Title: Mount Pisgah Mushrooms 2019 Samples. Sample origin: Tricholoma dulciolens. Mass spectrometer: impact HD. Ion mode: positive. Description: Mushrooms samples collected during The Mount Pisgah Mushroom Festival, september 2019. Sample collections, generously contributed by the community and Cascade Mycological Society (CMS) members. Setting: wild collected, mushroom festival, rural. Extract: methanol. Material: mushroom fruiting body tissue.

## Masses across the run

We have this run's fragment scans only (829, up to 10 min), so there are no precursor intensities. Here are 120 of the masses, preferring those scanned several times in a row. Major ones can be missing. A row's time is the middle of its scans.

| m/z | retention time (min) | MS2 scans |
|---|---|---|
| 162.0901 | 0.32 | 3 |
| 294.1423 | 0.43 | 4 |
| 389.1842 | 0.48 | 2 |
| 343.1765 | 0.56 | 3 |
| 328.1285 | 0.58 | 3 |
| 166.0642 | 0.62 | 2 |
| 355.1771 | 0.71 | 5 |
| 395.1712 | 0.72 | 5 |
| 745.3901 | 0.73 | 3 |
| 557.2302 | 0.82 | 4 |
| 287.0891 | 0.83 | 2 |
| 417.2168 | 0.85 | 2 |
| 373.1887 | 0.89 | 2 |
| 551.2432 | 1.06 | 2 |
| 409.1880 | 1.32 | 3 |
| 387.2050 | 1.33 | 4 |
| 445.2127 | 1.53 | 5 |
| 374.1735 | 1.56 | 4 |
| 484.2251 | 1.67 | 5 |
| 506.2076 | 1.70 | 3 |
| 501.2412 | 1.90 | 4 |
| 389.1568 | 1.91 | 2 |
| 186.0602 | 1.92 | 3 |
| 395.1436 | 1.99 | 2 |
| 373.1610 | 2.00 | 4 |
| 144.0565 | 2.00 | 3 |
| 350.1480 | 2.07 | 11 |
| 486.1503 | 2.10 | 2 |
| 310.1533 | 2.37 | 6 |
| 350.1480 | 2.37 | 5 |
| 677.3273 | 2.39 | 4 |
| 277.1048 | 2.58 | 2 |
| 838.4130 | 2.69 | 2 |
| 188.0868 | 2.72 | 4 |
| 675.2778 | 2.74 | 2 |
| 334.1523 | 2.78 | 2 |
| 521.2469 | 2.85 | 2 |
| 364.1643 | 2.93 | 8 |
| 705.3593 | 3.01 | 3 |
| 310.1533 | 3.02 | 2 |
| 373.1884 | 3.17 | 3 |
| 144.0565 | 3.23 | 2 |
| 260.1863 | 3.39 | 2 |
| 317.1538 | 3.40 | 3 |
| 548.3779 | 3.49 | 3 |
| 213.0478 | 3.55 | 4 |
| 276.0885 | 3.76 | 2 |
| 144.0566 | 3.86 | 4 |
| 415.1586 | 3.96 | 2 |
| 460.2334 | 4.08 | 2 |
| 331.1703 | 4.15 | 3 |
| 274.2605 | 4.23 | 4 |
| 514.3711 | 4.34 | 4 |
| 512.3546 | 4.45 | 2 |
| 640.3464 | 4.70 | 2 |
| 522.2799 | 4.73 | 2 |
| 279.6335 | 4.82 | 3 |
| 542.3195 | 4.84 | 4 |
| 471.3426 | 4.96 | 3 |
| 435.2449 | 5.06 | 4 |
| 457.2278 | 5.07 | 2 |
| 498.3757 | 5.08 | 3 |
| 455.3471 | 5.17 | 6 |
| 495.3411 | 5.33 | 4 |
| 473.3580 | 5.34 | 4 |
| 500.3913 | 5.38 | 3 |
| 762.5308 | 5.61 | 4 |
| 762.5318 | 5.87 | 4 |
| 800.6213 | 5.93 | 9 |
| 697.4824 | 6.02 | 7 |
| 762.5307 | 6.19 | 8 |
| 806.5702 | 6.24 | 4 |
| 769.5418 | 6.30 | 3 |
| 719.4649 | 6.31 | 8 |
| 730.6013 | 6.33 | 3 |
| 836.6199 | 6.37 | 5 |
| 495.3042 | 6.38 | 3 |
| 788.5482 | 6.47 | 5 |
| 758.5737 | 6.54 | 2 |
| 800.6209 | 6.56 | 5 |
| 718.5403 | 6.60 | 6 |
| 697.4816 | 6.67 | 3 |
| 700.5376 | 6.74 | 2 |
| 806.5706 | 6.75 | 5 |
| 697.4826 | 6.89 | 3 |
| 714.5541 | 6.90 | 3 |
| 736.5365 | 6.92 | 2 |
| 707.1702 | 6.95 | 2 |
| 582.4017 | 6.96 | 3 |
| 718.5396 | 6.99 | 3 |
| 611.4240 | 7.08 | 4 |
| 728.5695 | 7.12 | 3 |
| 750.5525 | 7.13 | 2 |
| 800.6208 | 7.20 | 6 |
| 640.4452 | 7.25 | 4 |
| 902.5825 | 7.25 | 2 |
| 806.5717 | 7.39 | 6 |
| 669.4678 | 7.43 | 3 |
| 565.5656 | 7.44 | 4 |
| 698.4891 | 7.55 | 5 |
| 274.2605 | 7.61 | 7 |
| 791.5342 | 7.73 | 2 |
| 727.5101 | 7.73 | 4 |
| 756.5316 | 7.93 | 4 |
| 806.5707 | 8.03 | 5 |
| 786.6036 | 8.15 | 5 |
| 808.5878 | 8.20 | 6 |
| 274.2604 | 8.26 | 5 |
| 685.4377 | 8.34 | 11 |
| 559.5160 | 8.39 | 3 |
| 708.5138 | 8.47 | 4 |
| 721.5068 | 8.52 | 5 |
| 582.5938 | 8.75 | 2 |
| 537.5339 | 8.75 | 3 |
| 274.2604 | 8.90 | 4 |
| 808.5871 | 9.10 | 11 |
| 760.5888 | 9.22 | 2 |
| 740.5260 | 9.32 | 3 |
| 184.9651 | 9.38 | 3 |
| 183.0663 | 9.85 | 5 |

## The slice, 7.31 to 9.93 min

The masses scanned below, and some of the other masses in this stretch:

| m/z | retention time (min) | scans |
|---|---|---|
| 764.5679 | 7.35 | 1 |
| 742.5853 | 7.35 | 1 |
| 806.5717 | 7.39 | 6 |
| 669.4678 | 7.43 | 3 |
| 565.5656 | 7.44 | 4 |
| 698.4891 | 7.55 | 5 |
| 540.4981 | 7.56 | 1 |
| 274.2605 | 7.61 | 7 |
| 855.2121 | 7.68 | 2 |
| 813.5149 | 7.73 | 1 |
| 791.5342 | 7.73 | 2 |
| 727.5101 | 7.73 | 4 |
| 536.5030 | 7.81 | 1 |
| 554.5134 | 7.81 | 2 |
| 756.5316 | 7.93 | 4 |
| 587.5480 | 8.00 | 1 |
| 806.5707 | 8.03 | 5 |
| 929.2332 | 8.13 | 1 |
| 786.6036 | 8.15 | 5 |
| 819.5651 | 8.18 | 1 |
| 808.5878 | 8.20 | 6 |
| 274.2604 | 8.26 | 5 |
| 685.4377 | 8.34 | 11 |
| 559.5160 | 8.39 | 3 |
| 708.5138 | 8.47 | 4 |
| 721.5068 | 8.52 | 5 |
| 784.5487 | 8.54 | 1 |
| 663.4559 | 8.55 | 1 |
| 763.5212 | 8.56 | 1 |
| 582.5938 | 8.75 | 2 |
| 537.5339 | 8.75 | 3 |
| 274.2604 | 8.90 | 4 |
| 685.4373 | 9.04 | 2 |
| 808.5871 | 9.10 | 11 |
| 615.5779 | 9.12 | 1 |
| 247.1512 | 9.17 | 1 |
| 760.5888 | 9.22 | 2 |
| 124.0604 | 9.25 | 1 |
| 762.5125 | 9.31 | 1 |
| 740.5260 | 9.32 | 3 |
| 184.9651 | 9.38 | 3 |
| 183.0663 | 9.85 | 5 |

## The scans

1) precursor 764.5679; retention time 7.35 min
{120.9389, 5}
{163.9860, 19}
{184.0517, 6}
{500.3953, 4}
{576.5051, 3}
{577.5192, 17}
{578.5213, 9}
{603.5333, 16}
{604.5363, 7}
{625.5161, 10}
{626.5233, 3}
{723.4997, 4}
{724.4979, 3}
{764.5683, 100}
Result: Tentative composition C42H79NNaO9+. This ion alone may not settle the call.
Peak assignments:
- 184.0517 = C12H8O2+•
- 500.3953 = C28H54NO6+
- 626.5233 = C39H71NaO4+•
- 764.5683 = C42H79NNaO9+ (precursor)

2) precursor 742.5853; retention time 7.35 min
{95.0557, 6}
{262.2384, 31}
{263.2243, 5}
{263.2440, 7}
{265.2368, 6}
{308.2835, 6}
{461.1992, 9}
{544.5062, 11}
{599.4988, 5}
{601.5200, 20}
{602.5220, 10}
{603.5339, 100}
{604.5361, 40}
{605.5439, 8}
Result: A weak lead: HexCer 36:2;O3, C42H79NO9, [M+H]+. This scan alone may not settle the call.
Peak assignments:
- 262.2384 = C14H32NO3+
- 601.5200 = C39H69O4+
- 603.5339 = C39H71O4+

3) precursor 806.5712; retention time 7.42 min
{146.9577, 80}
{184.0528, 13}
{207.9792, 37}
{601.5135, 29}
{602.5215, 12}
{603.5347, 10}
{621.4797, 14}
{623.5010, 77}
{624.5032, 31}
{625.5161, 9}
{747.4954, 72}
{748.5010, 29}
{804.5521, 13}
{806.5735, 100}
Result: Tentative composition C46H81NO8P+.
Peak assignments:
- 603.5347 = C39H71O4+
- 747.4954 = C43H72O8P+
- 806.5735 = C46H81NO8P+ (precursor)

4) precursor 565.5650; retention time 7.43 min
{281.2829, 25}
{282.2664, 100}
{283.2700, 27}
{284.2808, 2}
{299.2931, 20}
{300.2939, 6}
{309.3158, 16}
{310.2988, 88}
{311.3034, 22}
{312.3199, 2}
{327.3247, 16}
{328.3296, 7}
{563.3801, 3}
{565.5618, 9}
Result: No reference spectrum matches. Candidate ion formulas, none certain: C36H73N2O2+, score 0.12.

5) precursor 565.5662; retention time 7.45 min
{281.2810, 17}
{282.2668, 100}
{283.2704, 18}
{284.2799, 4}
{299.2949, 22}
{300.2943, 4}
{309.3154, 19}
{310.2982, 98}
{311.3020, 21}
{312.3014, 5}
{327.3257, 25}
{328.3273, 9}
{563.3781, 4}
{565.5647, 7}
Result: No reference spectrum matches. Candidate ion formulas, none certain: C36H73N2O2+, score 0.24.

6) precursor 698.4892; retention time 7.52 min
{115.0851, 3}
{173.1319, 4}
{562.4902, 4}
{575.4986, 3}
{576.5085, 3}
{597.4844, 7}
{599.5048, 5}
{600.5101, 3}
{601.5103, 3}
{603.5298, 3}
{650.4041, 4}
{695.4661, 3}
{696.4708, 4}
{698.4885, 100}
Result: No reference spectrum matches. No formula scored well. Losses from the precursor: H3PO4 to 600.5101. Fragments with one fitting formula: 173.1319 C13H17+.

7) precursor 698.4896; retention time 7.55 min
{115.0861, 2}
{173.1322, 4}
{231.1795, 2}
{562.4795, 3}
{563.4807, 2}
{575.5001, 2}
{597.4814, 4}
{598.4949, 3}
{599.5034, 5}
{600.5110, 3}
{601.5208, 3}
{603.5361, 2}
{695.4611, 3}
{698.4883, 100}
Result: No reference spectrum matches. No formula scored well. Losses from the precursor: H3PO4 to 600.5110. Fragments with one fitting formula: 173.1322 C13H17+, 115.0861 C5H11N2O+.

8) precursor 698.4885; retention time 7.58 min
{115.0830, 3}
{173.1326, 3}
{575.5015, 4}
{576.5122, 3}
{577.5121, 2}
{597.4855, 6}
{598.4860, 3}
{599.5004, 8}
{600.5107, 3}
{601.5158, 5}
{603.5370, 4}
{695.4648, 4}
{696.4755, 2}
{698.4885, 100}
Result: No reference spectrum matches. No formula scored well. Losses from the precursor: H3PO4 to 600.5107. Fragments with one fitting formula: 173.1326 C13H17+.

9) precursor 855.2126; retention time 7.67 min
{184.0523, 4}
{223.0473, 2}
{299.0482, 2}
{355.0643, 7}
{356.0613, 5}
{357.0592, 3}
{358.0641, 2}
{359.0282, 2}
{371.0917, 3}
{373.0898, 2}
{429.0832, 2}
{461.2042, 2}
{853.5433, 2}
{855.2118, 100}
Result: Tentative composition C42H40NaO18+.
Peak assignments:
- 184.0523 = C12H8O2+•
- 371.0917 = C23H15O5+
- 855.2118 = C42H40NaO18+ (precursor)

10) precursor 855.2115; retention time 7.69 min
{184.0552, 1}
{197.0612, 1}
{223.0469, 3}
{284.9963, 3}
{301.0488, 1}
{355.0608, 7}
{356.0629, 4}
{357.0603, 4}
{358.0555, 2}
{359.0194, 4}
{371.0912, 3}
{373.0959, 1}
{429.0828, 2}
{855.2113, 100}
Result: Tentative composition C42H40NaO18+. This scan alone may not settle the call.
Peak assignments:
- 357.0603 = C18H13O8+
- 371.0912 = C23H15O5+
- 855.2113 = C42H40NaO18+ (precursor)

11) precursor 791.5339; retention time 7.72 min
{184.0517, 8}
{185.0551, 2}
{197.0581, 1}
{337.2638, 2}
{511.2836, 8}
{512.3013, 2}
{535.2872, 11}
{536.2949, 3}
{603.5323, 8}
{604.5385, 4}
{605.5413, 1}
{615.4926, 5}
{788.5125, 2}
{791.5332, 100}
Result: Tentative composition C45H75O11+. This ion alone may not settle the call.

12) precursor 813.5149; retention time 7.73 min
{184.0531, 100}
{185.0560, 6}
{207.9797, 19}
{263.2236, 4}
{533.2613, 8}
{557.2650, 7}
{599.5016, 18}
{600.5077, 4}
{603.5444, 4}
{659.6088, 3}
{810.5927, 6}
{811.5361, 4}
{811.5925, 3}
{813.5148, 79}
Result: Tentative composition C45H74NaO11+. This scan alone may not settle the call.

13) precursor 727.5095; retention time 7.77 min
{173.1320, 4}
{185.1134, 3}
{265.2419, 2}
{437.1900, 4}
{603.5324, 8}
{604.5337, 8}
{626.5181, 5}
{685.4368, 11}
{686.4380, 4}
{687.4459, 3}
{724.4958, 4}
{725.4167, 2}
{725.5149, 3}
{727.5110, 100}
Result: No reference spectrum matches. No formula scored well. Fragments with one fitting formula: 173.1320 C13H17+.

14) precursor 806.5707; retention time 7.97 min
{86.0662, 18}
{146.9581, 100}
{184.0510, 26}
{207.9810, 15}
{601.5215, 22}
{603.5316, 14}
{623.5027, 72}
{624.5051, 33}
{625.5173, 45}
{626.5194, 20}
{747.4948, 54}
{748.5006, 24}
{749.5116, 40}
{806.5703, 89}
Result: Tentative composition C46H81NO8P+.
Peak assignments:
- 184.0510 = C12H8O2+•
- 603.5316 = C39H71O4+
- 747.4948 = C43H72O8P+
- 749.5116 = C43H74O8P+
- 806.5703 = C46H81NO8P+ (precursor)

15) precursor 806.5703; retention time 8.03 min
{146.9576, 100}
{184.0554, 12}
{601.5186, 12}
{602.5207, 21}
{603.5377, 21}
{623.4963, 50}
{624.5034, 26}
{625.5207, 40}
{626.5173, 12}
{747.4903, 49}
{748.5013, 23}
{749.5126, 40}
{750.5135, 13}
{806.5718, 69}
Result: Tentative composition C46H81NO8P+.
Peak assignments:
- 601.5186 = C39H69O4+
- 625.5207 = C41H69O4+
- 748.5013 = C43H73O8P+•
- 749.5126 = C43H74O8P+
- 806.5718 = C46H81NO8P+ (precursor)

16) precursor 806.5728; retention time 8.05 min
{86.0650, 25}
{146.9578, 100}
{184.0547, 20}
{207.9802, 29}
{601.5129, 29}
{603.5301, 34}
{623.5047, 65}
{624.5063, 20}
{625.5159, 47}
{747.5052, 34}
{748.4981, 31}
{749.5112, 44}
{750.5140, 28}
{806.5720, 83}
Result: Tentative composition C46H81NO8P+.

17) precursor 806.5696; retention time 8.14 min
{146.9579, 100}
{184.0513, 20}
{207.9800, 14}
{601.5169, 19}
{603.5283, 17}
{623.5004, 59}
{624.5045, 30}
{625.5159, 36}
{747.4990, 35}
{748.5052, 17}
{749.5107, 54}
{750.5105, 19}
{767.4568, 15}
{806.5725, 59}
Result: Tentative composition C46H81NO8P+.
Peak assignments:
- 601.5169 = C39H69O4+
- 747.4990 = C43H72O8P+
- 749.5107 = C43H74O8P+
- 750.5105 = C42H73NO8P+
- 806.5725 = C46H81NO8P+ (precursor)

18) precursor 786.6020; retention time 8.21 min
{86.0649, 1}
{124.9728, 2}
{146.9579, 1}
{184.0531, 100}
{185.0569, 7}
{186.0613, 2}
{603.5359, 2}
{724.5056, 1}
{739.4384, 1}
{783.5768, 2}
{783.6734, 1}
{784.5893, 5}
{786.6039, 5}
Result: Tentative composition C44H85NO8P+.

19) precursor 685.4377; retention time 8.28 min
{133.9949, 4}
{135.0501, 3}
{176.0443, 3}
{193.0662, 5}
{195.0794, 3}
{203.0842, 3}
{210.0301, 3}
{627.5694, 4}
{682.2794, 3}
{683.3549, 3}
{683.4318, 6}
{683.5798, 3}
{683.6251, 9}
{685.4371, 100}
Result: Tentative composition C42H63NaO4P+. This ion alone may not settle the call.

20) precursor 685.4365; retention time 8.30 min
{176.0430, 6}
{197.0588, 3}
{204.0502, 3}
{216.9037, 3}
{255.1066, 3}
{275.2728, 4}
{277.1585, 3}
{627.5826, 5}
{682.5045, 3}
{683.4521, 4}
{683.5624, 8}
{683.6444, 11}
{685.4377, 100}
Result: Tentative composition C42H63NaO4P+. This ion alone may not settle the call.

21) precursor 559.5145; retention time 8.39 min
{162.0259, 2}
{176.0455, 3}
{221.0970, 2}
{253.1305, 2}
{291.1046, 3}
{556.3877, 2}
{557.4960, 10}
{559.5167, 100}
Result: Likely inorganic or metal-containing ion. This scan alone may not settle the call.

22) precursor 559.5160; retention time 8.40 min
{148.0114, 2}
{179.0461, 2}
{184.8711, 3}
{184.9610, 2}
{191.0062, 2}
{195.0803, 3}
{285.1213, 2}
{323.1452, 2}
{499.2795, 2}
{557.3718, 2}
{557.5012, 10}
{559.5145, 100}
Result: Likely inorganic or metal-containing ion. This scan alone may not settle the call.

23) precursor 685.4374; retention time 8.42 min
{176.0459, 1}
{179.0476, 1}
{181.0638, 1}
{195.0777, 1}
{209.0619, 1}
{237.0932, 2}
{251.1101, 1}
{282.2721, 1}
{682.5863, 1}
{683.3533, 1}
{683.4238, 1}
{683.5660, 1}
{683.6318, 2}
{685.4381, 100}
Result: Tentative composition C42H63NaO4P+. This ion alone may not settle the call.

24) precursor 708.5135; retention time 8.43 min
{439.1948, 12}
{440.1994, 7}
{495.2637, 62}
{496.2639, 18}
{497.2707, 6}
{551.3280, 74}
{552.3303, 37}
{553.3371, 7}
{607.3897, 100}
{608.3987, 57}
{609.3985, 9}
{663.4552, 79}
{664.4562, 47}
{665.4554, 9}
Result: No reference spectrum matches. Candidate ion formulas, none certain: C44H71NO4P+, score 0.13. Losses from the precursor: C2H7N to 663.4552.

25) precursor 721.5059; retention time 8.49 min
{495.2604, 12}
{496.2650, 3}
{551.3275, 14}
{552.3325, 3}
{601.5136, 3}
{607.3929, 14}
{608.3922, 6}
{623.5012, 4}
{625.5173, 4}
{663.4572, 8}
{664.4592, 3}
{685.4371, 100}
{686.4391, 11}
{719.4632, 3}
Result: Tentative composition C44H70N2O4P+. This ion alone may not settle the call. Much of the strong signal is not assigned to this ion.

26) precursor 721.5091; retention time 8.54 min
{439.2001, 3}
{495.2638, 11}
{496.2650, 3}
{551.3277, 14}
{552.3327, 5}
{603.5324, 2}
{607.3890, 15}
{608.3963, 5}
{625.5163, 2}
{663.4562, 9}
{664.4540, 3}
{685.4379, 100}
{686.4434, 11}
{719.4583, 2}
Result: Tentative composition C44H70N2O4P+. This ion alone may not settle the call. Much of the strong signal is not assigned to this ion.

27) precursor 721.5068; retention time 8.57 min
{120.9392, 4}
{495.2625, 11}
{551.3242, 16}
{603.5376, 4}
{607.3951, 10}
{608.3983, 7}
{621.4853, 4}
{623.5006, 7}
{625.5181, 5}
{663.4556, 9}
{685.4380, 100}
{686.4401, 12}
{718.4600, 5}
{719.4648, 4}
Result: Tentative composition C44H70N2O4P+. This ion alone may not settle the call. Much of the strong signal is not assigned to this ion.

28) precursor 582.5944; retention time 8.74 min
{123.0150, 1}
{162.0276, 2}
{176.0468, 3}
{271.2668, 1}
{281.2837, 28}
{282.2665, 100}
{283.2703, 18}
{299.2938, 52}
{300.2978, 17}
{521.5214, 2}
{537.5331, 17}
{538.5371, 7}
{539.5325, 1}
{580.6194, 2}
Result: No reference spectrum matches. Candidate ion formulas, none certain: C36H76N3O2+, score 0.14. Losses from the precursor: C2H7N to 537.5331.

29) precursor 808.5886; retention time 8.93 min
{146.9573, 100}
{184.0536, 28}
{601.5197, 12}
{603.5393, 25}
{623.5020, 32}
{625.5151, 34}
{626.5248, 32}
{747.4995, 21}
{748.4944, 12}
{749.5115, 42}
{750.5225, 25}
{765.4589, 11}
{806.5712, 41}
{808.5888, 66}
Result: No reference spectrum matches. No formula scored well. Losses from the precursor: C3H9N to 749.5115.

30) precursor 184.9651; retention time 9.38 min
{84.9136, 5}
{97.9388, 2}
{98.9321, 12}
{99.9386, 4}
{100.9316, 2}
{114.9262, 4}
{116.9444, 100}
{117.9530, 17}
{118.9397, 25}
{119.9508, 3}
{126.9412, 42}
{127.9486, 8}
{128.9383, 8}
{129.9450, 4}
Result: Likely inorganic or metal-containing ion.

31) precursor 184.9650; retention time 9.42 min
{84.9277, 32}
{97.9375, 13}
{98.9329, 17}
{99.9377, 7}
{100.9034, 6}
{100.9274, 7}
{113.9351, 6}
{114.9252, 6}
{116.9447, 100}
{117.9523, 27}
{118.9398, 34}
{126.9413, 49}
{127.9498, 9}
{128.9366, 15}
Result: Likely inorganic or metal-containing ion.

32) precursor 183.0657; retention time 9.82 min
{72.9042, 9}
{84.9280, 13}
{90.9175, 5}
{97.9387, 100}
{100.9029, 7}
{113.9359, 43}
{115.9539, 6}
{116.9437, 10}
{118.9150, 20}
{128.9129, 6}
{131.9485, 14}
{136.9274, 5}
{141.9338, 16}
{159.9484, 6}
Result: Likely inorganic or metal-containing ion.

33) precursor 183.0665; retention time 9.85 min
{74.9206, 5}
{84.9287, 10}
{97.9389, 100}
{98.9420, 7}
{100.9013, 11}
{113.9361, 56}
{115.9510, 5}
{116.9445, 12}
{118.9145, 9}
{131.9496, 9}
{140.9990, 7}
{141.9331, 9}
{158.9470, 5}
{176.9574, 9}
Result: Likely inorganic or metal-containing ion.

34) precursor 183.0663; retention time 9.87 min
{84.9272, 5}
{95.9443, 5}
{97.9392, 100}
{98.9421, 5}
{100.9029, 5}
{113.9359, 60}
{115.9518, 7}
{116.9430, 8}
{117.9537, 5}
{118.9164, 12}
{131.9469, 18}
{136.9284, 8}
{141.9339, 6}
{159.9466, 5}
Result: Likely inorganic or metal-containing ion.

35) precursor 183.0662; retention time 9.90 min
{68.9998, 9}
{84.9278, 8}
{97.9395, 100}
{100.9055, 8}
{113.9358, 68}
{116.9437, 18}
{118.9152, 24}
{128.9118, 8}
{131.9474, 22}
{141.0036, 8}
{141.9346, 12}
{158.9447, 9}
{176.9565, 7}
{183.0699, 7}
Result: Likely inorganic or metal-containing ion.

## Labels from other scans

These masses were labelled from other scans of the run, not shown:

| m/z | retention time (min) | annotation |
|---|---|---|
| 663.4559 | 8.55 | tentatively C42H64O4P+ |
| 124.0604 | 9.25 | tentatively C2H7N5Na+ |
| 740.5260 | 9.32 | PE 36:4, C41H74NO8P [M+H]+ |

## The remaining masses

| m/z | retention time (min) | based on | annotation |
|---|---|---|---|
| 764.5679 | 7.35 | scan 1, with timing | probably [M+Na]+ of the molecule that gives 742.5853 (tentatively HexCer 36:2;O3) |
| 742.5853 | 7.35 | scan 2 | tentatively HexCer 36:2;O3, C42H79NO9 [M+H]+ |
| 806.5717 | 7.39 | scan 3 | tentatively C46H81NO8P+ |
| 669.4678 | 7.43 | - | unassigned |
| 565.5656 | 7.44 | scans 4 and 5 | unassigned |
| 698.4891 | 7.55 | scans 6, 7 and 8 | unassigned |
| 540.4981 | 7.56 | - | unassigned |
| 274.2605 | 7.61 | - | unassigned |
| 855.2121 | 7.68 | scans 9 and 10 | tentatively C42H40NaO18+ |
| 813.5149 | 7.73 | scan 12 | tentatively C45H74NaO11+ |
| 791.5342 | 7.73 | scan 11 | tentatively C45H75O11+ |
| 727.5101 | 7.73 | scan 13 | unassigned |
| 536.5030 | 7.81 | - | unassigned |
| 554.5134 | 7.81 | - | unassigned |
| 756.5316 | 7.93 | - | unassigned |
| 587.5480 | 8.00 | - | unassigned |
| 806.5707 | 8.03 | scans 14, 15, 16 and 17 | tentatively C46H81NO8P+ |
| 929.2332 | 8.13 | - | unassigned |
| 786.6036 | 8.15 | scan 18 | tentatively C44H85NO8P+ |
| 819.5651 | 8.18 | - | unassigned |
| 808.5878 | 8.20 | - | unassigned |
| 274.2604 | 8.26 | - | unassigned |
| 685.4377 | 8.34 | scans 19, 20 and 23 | tentatively C42H63NaO4P+ |
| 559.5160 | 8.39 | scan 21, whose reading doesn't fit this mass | unassigned |
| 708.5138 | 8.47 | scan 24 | unassigned |
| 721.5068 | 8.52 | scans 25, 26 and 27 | tentatively C44H70N2O4P+ (the spectrum may be mixed) |
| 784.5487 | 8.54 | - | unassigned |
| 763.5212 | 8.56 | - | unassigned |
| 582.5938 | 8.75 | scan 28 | unassigned |
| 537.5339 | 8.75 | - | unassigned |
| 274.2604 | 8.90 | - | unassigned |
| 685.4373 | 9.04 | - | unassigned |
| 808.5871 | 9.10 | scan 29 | unassigned |
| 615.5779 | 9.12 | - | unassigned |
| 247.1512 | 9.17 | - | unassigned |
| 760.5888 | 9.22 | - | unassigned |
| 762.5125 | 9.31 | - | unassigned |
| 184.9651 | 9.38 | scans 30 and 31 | probably an inorganic or metal-containing ion |
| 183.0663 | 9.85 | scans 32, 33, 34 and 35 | probably an inorganic or metal-containing ion |

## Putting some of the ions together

- At 7.35 min, 2 masses probably come from one molecule, tentatively HexCer 36:2;O3 (C42H79NO9): 742.5853 [M+H]+ and 764.5679 [M+Na]+.